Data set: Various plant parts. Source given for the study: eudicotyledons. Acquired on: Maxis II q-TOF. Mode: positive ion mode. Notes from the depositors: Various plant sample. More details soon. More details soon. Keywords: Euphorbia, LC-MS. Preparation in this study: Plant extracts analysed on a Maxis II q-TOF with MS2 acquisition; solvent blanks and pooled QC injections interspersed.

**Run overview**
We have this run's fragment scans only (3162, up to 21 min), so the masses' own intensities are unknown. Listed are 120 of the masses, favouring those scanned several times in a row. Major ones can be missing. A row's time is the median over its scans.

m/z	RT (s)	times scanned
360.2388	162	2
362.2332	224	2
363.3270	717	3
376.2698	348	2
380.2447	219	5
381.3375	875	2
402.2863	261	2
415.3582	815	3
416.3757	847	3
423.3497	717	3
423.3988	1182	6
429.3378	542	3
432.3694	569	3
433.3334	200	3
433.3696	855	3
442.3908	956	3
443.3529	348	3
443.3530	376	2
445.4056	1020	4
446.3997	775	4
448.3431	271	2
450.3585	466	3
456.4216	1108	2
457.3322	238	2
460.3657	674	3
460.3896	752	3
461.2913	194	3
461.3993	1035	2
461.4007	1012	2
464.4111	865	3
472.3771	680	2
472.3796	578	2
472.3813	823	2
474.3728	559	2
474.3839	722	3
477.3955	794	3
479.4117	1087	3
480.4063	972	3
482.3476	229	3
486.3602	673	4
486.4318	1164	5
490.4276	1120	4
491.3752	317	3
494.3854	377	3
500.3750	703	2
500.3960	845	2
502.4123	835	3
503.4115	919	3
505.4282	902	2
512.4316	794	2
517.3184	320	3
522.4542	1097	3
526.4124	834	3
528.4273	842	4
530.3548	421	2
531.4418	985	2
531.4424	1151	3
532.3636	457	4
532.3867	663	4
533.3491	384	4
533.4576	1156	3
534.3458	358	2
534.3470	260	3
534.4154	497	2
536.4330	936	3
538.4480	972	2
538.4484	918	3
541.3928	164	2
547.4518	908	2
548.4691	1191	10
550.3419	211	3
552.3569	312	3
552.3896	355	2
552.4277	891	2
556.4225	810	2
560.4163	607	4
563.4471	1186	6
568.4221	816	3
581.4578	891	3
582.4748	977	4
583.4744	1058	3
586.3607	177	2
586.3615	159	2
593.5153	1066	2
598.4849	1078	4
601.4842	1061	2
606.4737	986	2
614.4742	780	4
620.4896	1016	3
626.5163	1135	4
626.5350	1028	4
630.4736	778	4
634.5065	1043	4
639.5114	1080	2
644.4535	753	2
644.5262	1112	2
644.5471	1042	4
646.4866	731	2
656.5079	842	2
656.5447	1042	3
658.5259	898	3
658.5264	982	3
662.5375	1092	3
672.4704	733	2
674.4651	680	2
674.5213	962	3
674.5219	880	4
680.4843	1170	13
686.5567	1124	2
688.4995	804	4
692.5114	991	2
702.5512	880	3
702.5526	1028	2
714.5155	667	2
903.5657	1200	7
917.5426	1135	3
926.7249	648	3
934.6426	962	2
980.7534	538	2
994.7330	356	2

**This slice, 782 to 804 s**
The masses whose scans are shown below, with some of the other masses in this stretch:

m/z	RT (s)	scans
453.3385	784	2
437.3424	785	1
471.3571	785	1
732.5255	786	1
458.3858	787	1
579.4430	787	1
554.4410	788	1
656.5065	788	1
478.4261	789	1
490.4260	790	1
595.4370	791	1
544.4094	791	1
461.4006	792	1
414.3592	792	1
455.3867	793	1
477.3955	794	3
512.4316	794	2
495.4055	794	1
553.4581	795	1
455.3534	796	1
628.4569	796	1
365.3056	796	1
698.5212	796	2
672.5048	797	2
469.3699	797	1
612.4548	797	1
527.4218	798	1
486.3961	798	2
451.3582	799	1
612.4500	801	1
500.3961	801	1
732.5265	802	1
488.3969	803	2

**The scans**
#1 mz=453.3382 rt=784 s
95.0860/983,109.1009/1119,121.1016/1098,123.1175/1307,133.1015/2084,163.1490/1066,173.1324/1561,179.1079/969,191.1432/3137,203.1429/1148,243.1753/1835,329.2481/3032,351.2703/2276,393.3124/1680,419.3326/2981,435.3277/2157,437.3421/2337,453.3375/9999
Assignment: Composition C30H45O3+; not identified further. (p = 1.00).
Peaks:
- m/z 95.0860 C7H11+
- m/z 109.1009 C8H13+
- m/z 173.1324 C13H17+
- m/z 179.1079 C11H15O2+
- m/z 191.1432 C13H19O+
- m/z 203.1429 C14H19O+
- m/z 243.1753 C17H23O+
- m/z 329.2481 C22H33O2+ (loss of C8H12O)
- m/z 351.2703 C25H35O+ (loss of C5H10O2)
- m/z 435.3277 C30H43O2+ (loss of H2O)
- m/z 453.3375 C30H45O3+ precursor

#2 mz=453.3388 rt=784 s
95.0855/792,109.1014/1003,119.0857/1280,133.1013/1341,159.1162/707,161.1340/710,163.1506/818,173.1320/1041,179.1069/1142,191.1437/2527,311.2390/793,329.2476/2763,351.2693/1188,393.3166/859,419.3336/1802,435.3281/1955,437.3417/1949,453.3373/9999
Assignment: Composition C30H45O3+; not identified further. (p = 1.00).
Peaks:
- m/z 95.0855 C7H11+
- m/z 109.1014 C8H13+
- m/z 119.0857 C9H11+
- m/z 179.1069 C11H15O2+
- m/z 191.1437 C13H19O+
- m/z 311.2390 C22H31O+ (loss of C8H14O2)
- m/z 329.2476 C22H33O2+ (loss of C8H12O)
- m/z 351.2693 C25H35O+ (loss of C5H10O2)
- m/z 393.3166 C28H41O+ (loss of C2H4O2)
- m/z 435.3281 C30H43O2+ (loss of H2O)
- m/z 453.3373 C30H45O3+ precursor

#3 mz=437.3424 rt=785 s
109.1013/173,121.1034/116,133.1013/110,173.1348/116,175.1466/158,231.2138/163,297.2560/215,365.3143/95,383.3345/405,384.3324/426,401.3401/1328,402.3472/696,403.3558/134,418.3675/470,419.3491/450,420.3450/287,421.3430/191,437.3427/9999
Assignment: Ion formula probably C30H45O2+. A better scan would help confirm this.

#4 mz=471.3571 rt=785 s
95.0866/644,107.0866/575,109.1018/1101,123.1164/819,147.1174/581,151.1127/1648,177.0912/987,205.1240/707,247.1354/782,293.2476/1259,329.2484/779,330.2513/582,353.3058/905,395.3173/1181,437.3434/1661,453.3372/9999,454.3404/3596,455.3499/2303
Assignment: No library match. No formula scored well. Fragments with one fitting formula: 151.1127 C10H15O+, 109.1018 C8H13+, 107.0866 C8H11+, 95.0866 C7H11+.

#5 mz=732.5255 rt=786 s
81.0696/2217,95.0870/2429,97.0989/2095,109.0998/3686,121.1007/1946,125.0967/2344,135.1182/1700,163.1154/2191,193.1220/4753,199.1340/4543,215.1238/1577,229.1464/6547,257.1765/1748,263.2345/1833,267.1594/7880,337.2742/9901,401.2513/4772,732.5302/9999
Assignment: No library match. No formula scored well. Fragments with one fitting formula: 95.0870 C7H11+, 81.0696 C6H9+.

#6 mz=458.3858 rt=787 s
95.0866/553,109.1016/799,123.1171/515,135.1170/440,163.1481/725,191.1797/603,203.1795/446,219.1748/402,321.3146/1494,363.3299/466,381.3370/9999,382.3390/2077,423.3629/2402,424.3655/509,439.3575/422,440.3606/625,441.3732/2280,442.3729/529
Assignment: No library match. Candidate ion formulas, none certain: C26H52NO5+ 0.61. Assuming C26H52NO5+: fragments: 381.3370 C24H45O3+, 321.3146 C22H41O+, 219.1748 C15H23O+, 203.1795 C15H23+, 191.1797 C14H23+, 109.1016 C8H13+, 95.0866 C7H11+.

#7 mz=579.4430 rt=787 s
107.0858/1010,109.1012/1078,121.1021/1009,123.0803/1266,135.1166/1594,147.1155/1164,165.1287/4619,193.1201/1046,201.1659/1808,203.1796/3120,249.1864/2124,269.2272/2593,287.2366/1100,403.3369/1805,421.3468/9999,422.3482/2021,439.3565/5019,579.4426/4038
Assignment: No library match. No formula scored well. Fragments with one fitting formula: 165.1287 C11H17O+, 109.1012 C8H13+, 107.0858 C8H11+.

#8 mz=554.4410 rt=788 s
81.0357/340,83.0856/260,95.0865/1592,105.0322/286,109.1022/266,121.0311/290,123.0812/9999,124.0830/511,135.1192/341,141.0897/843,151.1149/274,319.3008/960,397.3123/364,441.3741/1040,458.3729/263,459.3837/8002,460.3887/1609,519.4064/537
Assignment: Likely formula C32H56O6 ([M+NH4]+, ion C32H60NO6+). (p = 0.96).
Peaks:
- m/z 95.0865 C7H11+
- m/z 123.0812 C8H11O+
- m/z 319.3008 C22H39O+
- m/z 441.3741 C30H49O2+
- m/z 459.3837 C30H51O3+
- m/z 519.4064 C32H55O5+ (loss of H2O + NH3)

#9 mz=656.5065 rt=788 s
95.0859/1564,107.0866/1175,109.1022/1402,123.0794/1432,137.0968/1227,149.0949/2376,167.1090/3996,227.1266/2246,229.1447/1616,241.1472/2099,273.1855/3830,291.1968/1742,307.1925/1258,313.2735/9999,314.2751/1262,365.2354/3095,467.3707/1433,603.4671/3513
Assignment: Composition C37H70NO8+; not identified further. (p = 0.98).
Peaks:
- m/z 95.0859 C7H11+
- m/z 107.0866 C8H11+
- m/z 109.1022 C8H13+
- m/z 137.0968 C9H13O+
- m/z 229.1447 C12H21O4+
- m/z 241.1472 C16H19NO+•
- m/z 273.1855 C18H25O2+
- m/z 291.1968 C18H27O3+
- m/z 307.1925 C18H27O4+
- m/z 313.2735 C19H37O3+
- m/z 603.4671 C37H63O6+ (loss of 2 H2O + NH3)

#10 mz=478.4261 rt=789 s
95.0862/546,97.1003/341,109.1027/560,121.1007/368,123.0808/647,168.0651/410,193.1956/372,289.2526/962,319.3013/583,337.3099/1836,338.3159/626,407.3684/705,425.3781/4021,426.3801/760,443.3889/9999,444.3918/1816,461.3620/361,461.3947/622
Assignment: Likely formula C30H52O3 ([M+NH4]+, ion C30H56NO3+). (p = 0.97).
Peaks:
- m/z 95.0862 C7H11+
- m/z 123.0808 C8H11O+
- m/z 168.0651 C8H10NO3+
- m/z 289.2526 C20H33O+ (loss of C10H23NO2)
- m/z 319.3013 C22H39O+ (loss of C8H17NO2)
- m/z 337.3099 C22H41O2+ (loss of C8H15NO)
- m/z 407.3684 C30H47+
- m/z 425.3781 C30H49O+ (loss of 2 H2O + NH3)
- m/z 443.3889 C30H51O2+ (loss of H2O + NH3)

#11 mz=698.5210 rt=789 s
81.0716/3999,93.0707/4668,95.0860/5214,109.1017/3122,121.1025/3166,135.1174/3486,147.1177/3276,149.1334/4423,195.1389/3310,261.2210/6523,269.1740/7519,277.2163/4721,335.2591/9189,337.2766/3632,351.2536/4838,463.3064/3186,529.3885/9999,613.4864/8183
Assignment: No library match. No formula scored well. Fragments with one fitting formula: 109.1017 C8H13+, 95.0860 C7H11+, 93.0707 C7H9+.

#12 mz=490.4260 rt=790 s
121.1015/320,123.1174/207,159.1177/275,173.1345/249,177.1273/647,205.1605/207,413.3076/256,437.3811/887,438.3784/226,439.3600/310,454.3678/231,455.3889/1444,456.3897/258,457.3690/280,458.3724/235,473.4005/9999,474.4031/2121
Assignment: Likely formula C31H52O3 ([M+NH4]+, ion C31H56NO3+). (p = 0.95).
Peaks:
- m/z 177.1273 C12H17O+
- m/z 437.3811 C31H49O+ (loss of 2 H2O + NH3)
- m/z 455.3889 C31H51O2+ (loss of H2O + NH3)
- m/z 473.4005 C31H53O3+ (loss of NH3)

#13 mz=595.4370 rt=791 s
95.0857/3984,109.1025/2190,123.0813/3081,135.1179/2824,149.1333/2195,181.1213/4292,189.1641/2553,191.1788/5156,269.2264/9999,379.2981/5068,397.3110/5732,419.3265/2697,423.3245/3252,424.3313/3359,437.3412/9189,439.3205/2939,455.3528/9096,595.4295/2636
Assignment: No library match. No formula scored well. Fragments with one fitting formula: 123.0813 C8H11O+, 109.1025 C8H13+, 95.0857 C7H11+.

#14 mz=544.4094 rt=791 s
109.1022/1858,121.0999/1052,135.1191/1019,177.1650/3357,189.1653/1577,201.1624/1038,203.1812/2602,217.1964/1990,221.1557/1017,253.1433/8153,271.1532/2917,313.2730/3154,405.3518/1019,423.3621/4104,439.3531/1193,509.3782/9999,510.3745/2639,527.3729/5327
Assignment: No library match. No formula scored well. Fragments with one fitting formula: 109.1022 C8H13+.

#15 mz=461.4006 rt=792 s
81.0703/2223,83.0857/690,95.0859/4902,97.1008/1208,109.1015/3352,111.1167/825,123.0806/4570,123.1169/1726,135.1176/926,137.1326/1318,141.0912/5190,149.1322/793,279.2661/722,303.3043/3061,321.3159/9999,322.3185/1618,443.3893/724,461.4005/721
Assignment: Appears at about the same time as scan 10, and together they fit one molecule, C30H52O3, as [M+NH4]+ there and [M+H]+ here. That would make the ion C30H53O3+.
Peaks:
- m/z 81.0703 C6H9+
- m/z 83.0857 C6H11+
- m/z 95.0859 C7H11+
- m/z 97.1008 C7H13+
- m/z 109.1015 C8H13+
- m/z 111.1167 C8H15+
- m/z 123.0806 C8H11O+
- m/z 137.1326 C10H17+
- m/z 141.0912 C8H13O2+
- m/z 303.3043 C22H39+ (loss of C8H14O3)
- m/z 321.3159 C22H41O+ (loss of C8H12O2)
- m/z 443.3893 C30H51O2+ (loss of H2O)
- m/z 461.4005 C30H53O3+ precursor

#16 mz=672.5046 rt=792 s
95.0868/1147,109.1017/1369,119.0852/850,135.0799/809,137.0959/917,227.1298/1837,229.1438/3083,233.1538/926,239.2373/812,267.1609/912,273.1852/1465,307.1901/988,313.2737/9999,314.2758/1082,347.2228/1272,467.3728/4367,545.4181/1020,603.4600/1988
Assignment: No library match. No formula scored well. Fragments with one fitting formula: 109.1017 C8H13+, 95.0868 C7H11+.

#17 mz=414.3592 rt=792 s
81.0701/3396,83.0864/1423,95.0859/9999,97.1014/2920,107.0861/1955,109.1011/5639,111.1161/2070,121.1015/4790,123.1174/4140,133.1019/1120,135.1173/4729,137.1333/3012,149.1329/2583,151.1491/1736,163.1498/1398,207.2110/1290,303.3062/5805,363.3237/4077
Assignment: Likely formula C24H44O4 ([M+NH4]+, ion C24H48NO4+). (p = 0.90).
Peaks:
- m/z 81.0701 C6H9+
- m/z 83.0864 C6H11+
- m/z 95.0859 C7H11+
- m/z 97.1014 C7H13+
- m/z 107.0861 C8H11+
- m/z 109.1011 C8H13+
- m/z 137.1333 C10H17+
- m/z 151.1491 C11H19+
- m/z 207.2110 C15H27+
- m/z 303.3062 C22H39+

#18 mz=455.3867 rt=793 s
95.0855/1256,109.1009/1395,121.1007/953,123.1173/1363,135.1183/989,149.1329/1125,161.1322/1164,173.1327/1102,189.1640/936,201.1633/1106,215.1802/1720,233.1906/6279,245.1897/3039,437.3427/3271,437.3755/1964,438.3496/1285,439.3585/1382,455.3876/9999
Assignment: Ion formula probably C31H51O2+. (p = 0.57).
Peaks:
- m/z 95.0855 C7H11+
- m/z 109.1009 C8H13+
- m/z 173.1327 C13H17+
- m/z 189.1640 C14H21+
- m/z 201.1633 C15H21+
- m/z 215.1802 C16H23+
- m/z 233.1906 C16H25O+
- m/z 245.1897 C17H25O+
- m/z 439.3585 C30H47O2+ (loss of CH4)
- m/z 455.3876 C31H51O2+ precursor

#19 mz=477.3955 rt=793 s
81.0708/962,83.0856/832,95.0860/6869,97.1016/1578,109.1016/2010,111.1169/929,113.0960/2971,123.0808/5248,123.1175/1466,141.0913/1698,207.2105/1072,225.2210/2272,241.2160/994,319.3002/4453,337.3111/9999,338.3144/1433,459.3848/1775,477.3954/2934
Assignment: Composition C30H53O4+; not identified further. (p = 0.99).
Peaks:
- m/z 81.0708 C6H9+
- m/z 83.0856 C6H11+
- m/z 95.0860 C7H11+
- m/z 97.1016 C7H13+
- m/z 109.1016 C8H13+
- m/z 111.1169 C8H15+
- m/z 113.0960 C7H13O+
- m/z 123.0808 C8H11O+
- m/z 141.0913 C8H13O2+
- m/z 207.2105 C15H27+
- m/z 225.2210 C15H29O+
- m/z 241.2160 C15H29O2+
- m/z 319.3002 C22H39O+ (loss of C8H14O3)
- m/z 337.3111 C22H41O2+ (loss of C8H12O2)
- m/z 459.3848 C30H51O3+ (loss of H2O)
- m/z 477.3954 C30H53O4+ precursor

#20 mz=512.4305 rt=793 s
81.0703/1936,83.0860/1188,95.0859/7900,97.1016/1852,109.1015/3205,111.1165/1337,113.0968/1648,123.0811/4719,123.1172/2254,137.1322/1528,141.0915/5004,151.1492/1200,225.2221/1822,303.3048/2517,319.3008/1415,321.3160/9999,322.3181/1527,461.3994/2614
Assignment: Likely formula C30H54O5 ([M+NH4]+, ion C30H58NO5+). (p = 0.99).
Peaks:
- m/z 81.0703 C6H9+
- m/z 83.0860 C6H11+
- m/z 95.0859 C7H11+
- m/z 97.1016 C7H13+
- m/z 109.1015 C8H13+
- m/z 111.1165 C8H15+
- m/z 113.0968 C7H13O+
- m/z 123.0811 C8H11O+
- m/z 137.1322 C10H17+
- m/z 141.0915 C8H13O2+
- m/z 151.1492 C11H19+
- m/z 225.2221 C15H29O+
- m/z 303.3048 C22H39+
- m/z 319.3008 C22H39O+ (loss of C8H19NO4)
- m/z 321.3160 C22H41O+ (loss of C8H17NO4)

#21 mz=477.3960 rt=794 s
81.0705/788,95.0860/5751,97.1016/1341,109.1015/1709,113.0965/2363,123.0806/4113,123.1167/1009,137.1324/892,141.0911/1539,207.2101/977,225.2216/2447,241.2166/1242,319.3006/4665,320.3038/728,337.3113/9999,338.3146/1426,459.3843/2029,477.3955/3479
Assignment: Comes out with scan 20, and together they fit one molecule, C30H54O5, as [M+NH4]+ there and [M+H-H2O]+ here. That would make the ion C30H53O4+.
Peaks:
- m/z 81.0705 C6H9+
- m/z 95.0860 C7H11+
- m/z 97.1016 C7H13+
- m/z 109.1015 C8H13+
- m/z 113.0965 C7H13O+
- m/z 123.0806 C8H11O+
- m/z 137.1324 C10H17+
- m/z 141.0911 C8H13O2+
- m/z 225.2216 C15H29O+
- m/z 241.2166 C15H29O2+
- m/z 319.3006 C22H39O+ (loss of C8H14O3)
- m/z 337.3113 C22H41O2+ (loss of C8H12O2)
- m/z 459.3843 C30H51O3+ (loss of H2O)
- m/z 477.3955 C30H53O4+ precursor

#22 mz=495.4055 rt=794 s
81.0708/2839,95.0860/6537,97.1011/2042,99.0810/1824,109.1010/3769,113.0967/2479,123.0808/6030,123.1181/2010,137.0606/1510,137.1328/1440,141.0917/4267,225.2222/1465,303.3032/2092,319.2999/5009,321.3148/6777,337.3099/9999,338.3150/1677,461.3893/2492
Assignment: Appears at about the same time as scan 20, and together they fit one molecule, C30H54O5, as [M+NH4]+ there and [M+H]+ here. The ion is then C30H55O5+.
Peaks:
- m/z 81.0708 C6H9+
- m/z 95.0860 C7H11+
- m/z 97.1011 C7H13+
- m/z 99.0810 C6H11O+
- m/z 109.1010 C8H13+
- m/z 113.0967 C7H13O+
- m/z 123.0808 C8H11O+
- m/z 137.0606 C8H9O2+
- m/z 137.1328 C10H17+
- m/z 141.0917 C8H13O2+
- m/z 225.2222 C15H29O+
- m/z 319.2999 C22H39O+ (loss of C8H16O4)
- m/z 321.3148 C22H41O+ (loss of C8H14O4)
- m/z 337.3099 C22H41O2+ (loss of C8H14O3)

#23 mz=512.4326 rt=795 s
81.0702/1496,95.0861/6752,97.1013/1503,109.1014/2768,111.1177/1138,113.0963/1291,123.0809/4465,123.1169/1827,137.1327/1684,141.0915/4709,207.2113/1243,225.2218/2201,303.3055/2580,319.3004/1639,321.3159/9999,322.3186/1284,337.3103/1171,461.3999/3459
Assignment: Likely formula C30H54O5 ([M+NH4]+, ion C30H58NO5+). (p = 0.99).
Peaks:
- m/z 81.0702 C6H9+
- m/z 95.0861 C7H11+
- m/z 97.1013 C7H13+
- m/z 109.1014 C8H13+
- m/z 111.1177 C8H15+
- m/z 113.0963 C7H13O+
- m/z 123.0809 C8H11O+
- m/z 137.1327 C10H17+
- m/z 141.0915 C8H13O2+
- m/z 207.2113 C15H27+
- m/z 225.2218 C15H29O+
- m/z 303.3055 C22H39+
- m/z 319.3004 C22H39O+ (loss of C8H19NO4)
- m/z 321.3159 C22H41O+ (loss of C8H17NO4)
- m/z 337.3103 C22H41O2+ (loss of C8H17NO3)

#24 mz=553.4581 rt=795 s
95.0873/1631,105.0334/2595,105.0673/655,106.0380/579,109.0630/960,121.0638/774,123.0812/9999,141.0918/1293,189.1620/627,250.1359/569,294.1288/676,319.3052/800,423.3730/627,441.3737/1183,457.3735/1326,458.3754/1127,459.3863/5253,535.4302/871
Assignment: Composition C32H61N2O5+; not identified further. Another ion of the same compound would help confirm this. (p = 0.95).
Peaks:
- m/z 105.0334 C7H5O+
- m/z 105.0673 C3H9N2O2+
- m/z 123.0812 C8H11O+
- m/z 141.0918 C8H13O2+
- m/z 423.3730 C29H47N2+
- m/z 441.3737 C30H49O2+
- m/z 459.3863 C30H51O3+

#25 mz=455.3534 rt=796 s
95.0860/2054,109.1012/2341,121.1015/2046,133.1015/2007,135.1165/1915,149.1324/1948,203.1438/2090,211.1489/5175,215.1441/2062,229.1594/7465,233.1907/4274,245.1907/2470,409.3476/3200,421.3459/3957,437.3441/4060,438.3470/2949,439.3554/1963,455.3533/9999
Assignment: Composition C30H47O3+; not identified further. (p = 1.00).
Peaks:
- m/z 95.0860 C7H11+
- m/z 109.1012 C8H13+
- m/z 203.1438 C14H19O+
- m/z 211.1489 C16H19+
- m/z 215.1441 C15H19O+
- m/z 229.1594 C16H21O+
- m/z 233.1907 C16H25O+
- m/z 245.1907 C17H25O+
- m/z 409.3476 C29H45O+ (loss of CH2O2)
- m/z 437.3441 C30H45O2+ (loss of H2O)
- m/z 455.3533 C30H47O3+ precursor

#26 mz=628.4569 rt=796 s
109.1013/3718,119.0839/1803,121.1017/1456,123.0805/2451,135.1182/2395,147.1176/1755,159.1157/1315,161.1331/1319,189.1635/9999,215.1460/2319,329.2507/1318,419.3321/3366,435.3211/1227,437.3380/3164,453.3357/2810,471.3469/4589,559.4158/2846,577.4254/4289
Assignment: Ion formula probably C38H62NO6+. A better scan would help confirm this. (p = 0.65).
Peaks:
- m/z 109.1013 C8H13+
- m/z 123.0805 C8H11O+
- m/z 189.1635 C14H21+
- m/z 329.2507 C22H33O2+
- m/z 419.3321 C30H43O+
- m/z 453.3357 C30H45O3+ (loss of C8H17NO3)
- m/z 471.3469 C30H47O4+ (loss of C8H15NO2)

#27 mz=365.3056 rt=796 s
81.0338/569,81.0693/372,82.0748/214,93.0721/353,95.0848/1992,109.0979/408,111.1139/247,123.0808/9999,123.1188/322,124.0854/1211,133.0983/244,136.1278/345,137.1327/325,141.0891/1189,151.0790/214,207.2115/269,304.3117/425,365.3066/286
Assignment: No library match. Candidate ion formulas, none certain: C23H41O3+ 0.79. Assuming C23H41O3+: assigned product ions: 123.0808 C8H11O+, 95.0848 C7H11+, 81.0338 C5H5O+.

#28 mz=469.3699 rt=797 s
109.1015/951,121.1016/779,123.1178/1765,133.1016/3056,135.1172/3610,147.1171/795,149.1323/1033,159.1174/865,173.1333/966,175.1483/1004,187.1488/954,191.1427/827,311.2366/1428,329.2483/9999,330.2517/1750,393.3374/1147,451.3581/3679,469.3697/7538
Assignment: Composition C31H49O3+; not identified further. (p = 1.00).
Peaks:
- m/z 109.1015 C8H13+
- m/z 173.1333 C13H17+
- m/z 187.1488 C14H19+
- m/z 191.1427 C13H19O+
- m/z 311.2366 C22H31O+ (loss of C9H18O2)
- m/z 329.2483 C22H33O2+ (loss of C9H16O)
- m/z 393.3374 C25H45O3+ (loss of C6H4)
- m/z 451.3581 C31H47O2+ (loss of H2O)
- m/z 469.3697 C31H49O3+ precursor

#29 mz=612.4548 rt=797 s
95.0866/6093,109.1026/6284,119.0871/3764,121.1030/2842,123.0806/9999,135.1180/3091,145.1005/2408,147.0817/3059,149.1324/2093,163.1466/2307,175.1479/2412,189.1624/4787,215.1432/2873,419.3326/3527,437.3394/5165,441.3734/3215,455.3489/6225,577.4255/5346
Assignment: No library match. No formula scored well. Fragments with one fitting formula: 119.0871 C9H11+, 109.1026 C8H13+, 95.0866 C7H11+.

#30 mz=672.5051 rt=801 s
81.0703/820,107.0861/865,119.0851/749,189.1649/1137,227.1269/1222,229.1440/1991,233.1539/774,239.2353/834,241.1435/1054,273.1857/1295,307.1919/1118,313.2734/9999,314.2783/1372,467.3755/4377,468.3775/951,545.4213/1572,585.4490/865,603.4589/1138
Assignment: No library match. No formula scored well. Fragments with one fitting formula: 107.0861 C8H11+, 81.0703 C6H9+.

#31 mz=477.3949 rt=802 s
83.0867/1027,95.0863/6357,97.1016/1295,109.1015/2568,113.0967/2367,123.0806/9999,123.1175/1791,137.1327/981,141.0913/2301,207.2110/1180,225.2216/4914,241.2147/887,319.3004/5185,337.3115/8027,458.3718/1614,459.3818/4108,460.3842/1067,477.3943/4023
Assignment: Elutes with scan 20, and together they fit one molecule, C30H54O5, as [M+NH4]+ there and [M+H-H2O]+ here. That would make the ion C30H53O4+.
Peaks:
- m/z 83.0867 C6H11+
- m/z 95.0863 C7H11+
- m/z 97.1016 C7H13+
- m/z 109.1015 C8H13+
- m/z 113.0967 C7H13O+
- m/z 123.0806 C8H11O+
- m/z 137.1327 C10H17+
- m/z 141.0913 C8H13O2+
- m/z 207.2110 C15H27+
- m/z 225.2216 C15H29O+
- m/z 319.3004 C22H39O+ (loss of C8H14O3)
- m/z 337.3115 C22H41O2+ (loss of C8H12O2)
- m/z 477.3943 C30H53O4+ precursor

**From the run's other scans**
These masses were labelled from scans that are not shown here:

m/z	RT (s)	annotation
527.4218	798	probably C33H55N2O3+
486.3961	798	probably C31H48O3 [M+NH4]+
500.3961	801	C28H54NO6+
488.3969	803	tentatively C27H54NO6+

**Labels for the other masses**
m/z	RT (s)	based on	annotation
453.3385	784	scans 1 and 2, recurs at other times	C30H45O3+ (perhaps background, or a peak's tail)
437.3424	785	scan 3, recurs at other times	tentatively C30H45O2+ (perhaps background, or a peak's tail)
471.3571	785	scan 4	unlabelled
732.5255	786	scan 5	unlabelled
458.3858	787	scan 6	unlabelled
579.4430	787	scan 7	unlabelled
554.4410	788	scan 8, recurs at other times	probably C32H56O6 [M+NH4]+ (perhaps background, or a peak's tail)
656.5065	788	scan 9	C37H70NO8+
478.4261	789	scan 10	probably C30H52O3 [M+NH4]+
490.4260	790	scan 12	probably C31H52O3 [M+NH4]+
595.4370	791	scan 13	unlabelled
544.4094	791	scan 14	unlabelled
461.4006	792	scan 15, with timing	probably [M+H]+ of the molecule that gives 478.4261 (C30H52O3)
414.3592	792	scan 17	probably C24H44O4 [M+NH4]+
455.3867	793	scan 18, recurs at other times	tentatively C31H51O2+ (perhaps background, or a peak's tail)
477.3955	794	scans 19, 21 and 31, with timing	probably [M+H-H2O]+ of the molecule that gives 512.4316 (C30H54O5)
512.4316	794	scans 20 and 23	probably C30H54O5 [M+NH4]+
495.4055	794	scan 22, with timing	probably [M+H]+ of the molecule that gives 512.4316 (C30H54O5)
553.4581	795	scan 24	probably C32H61N2O5+
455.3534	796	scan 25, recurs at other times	C30H47O3+ (perhaps background, or a peak's tail)
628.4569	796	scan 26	tentatively C38H62NO6+
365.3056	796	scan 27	unlabelled
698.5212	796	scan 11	unlabelled
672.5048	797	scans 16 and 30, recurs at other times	unlabelled (perhaps background, or a peak's tail)
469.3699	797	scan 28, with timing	probably [M+H]+ of the molecule that gives 486.3961 (C31H48O3)
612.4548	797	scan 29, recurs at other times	unlabelled (perhaps background, or a peak's tail)
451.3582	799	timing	probably [M+H-H2O]+ of the molecule that gives 486.3961 (C31H48O3)
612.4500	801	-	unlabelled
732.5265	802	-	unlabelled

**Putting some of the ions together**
- At 789 s, 2 masses probably come from one molecule, C30H52O3: 478.4261 [M+NH4]+ and 461.4006 [M+H]+.
- At 794 s, 3 masses probably come from one molecule, C30H54O5: 512.4316 [M+NH4]+, 495.4055 [M+H]+ and 477.3955 [M+H-H2O]+.
- At 798 s, 3 masses probably come from one molecule, C31H48O3: 486.3961 [M+NH4]+, 469.3699 [M+H]+ and 451.3582 [M+H-H2O]+.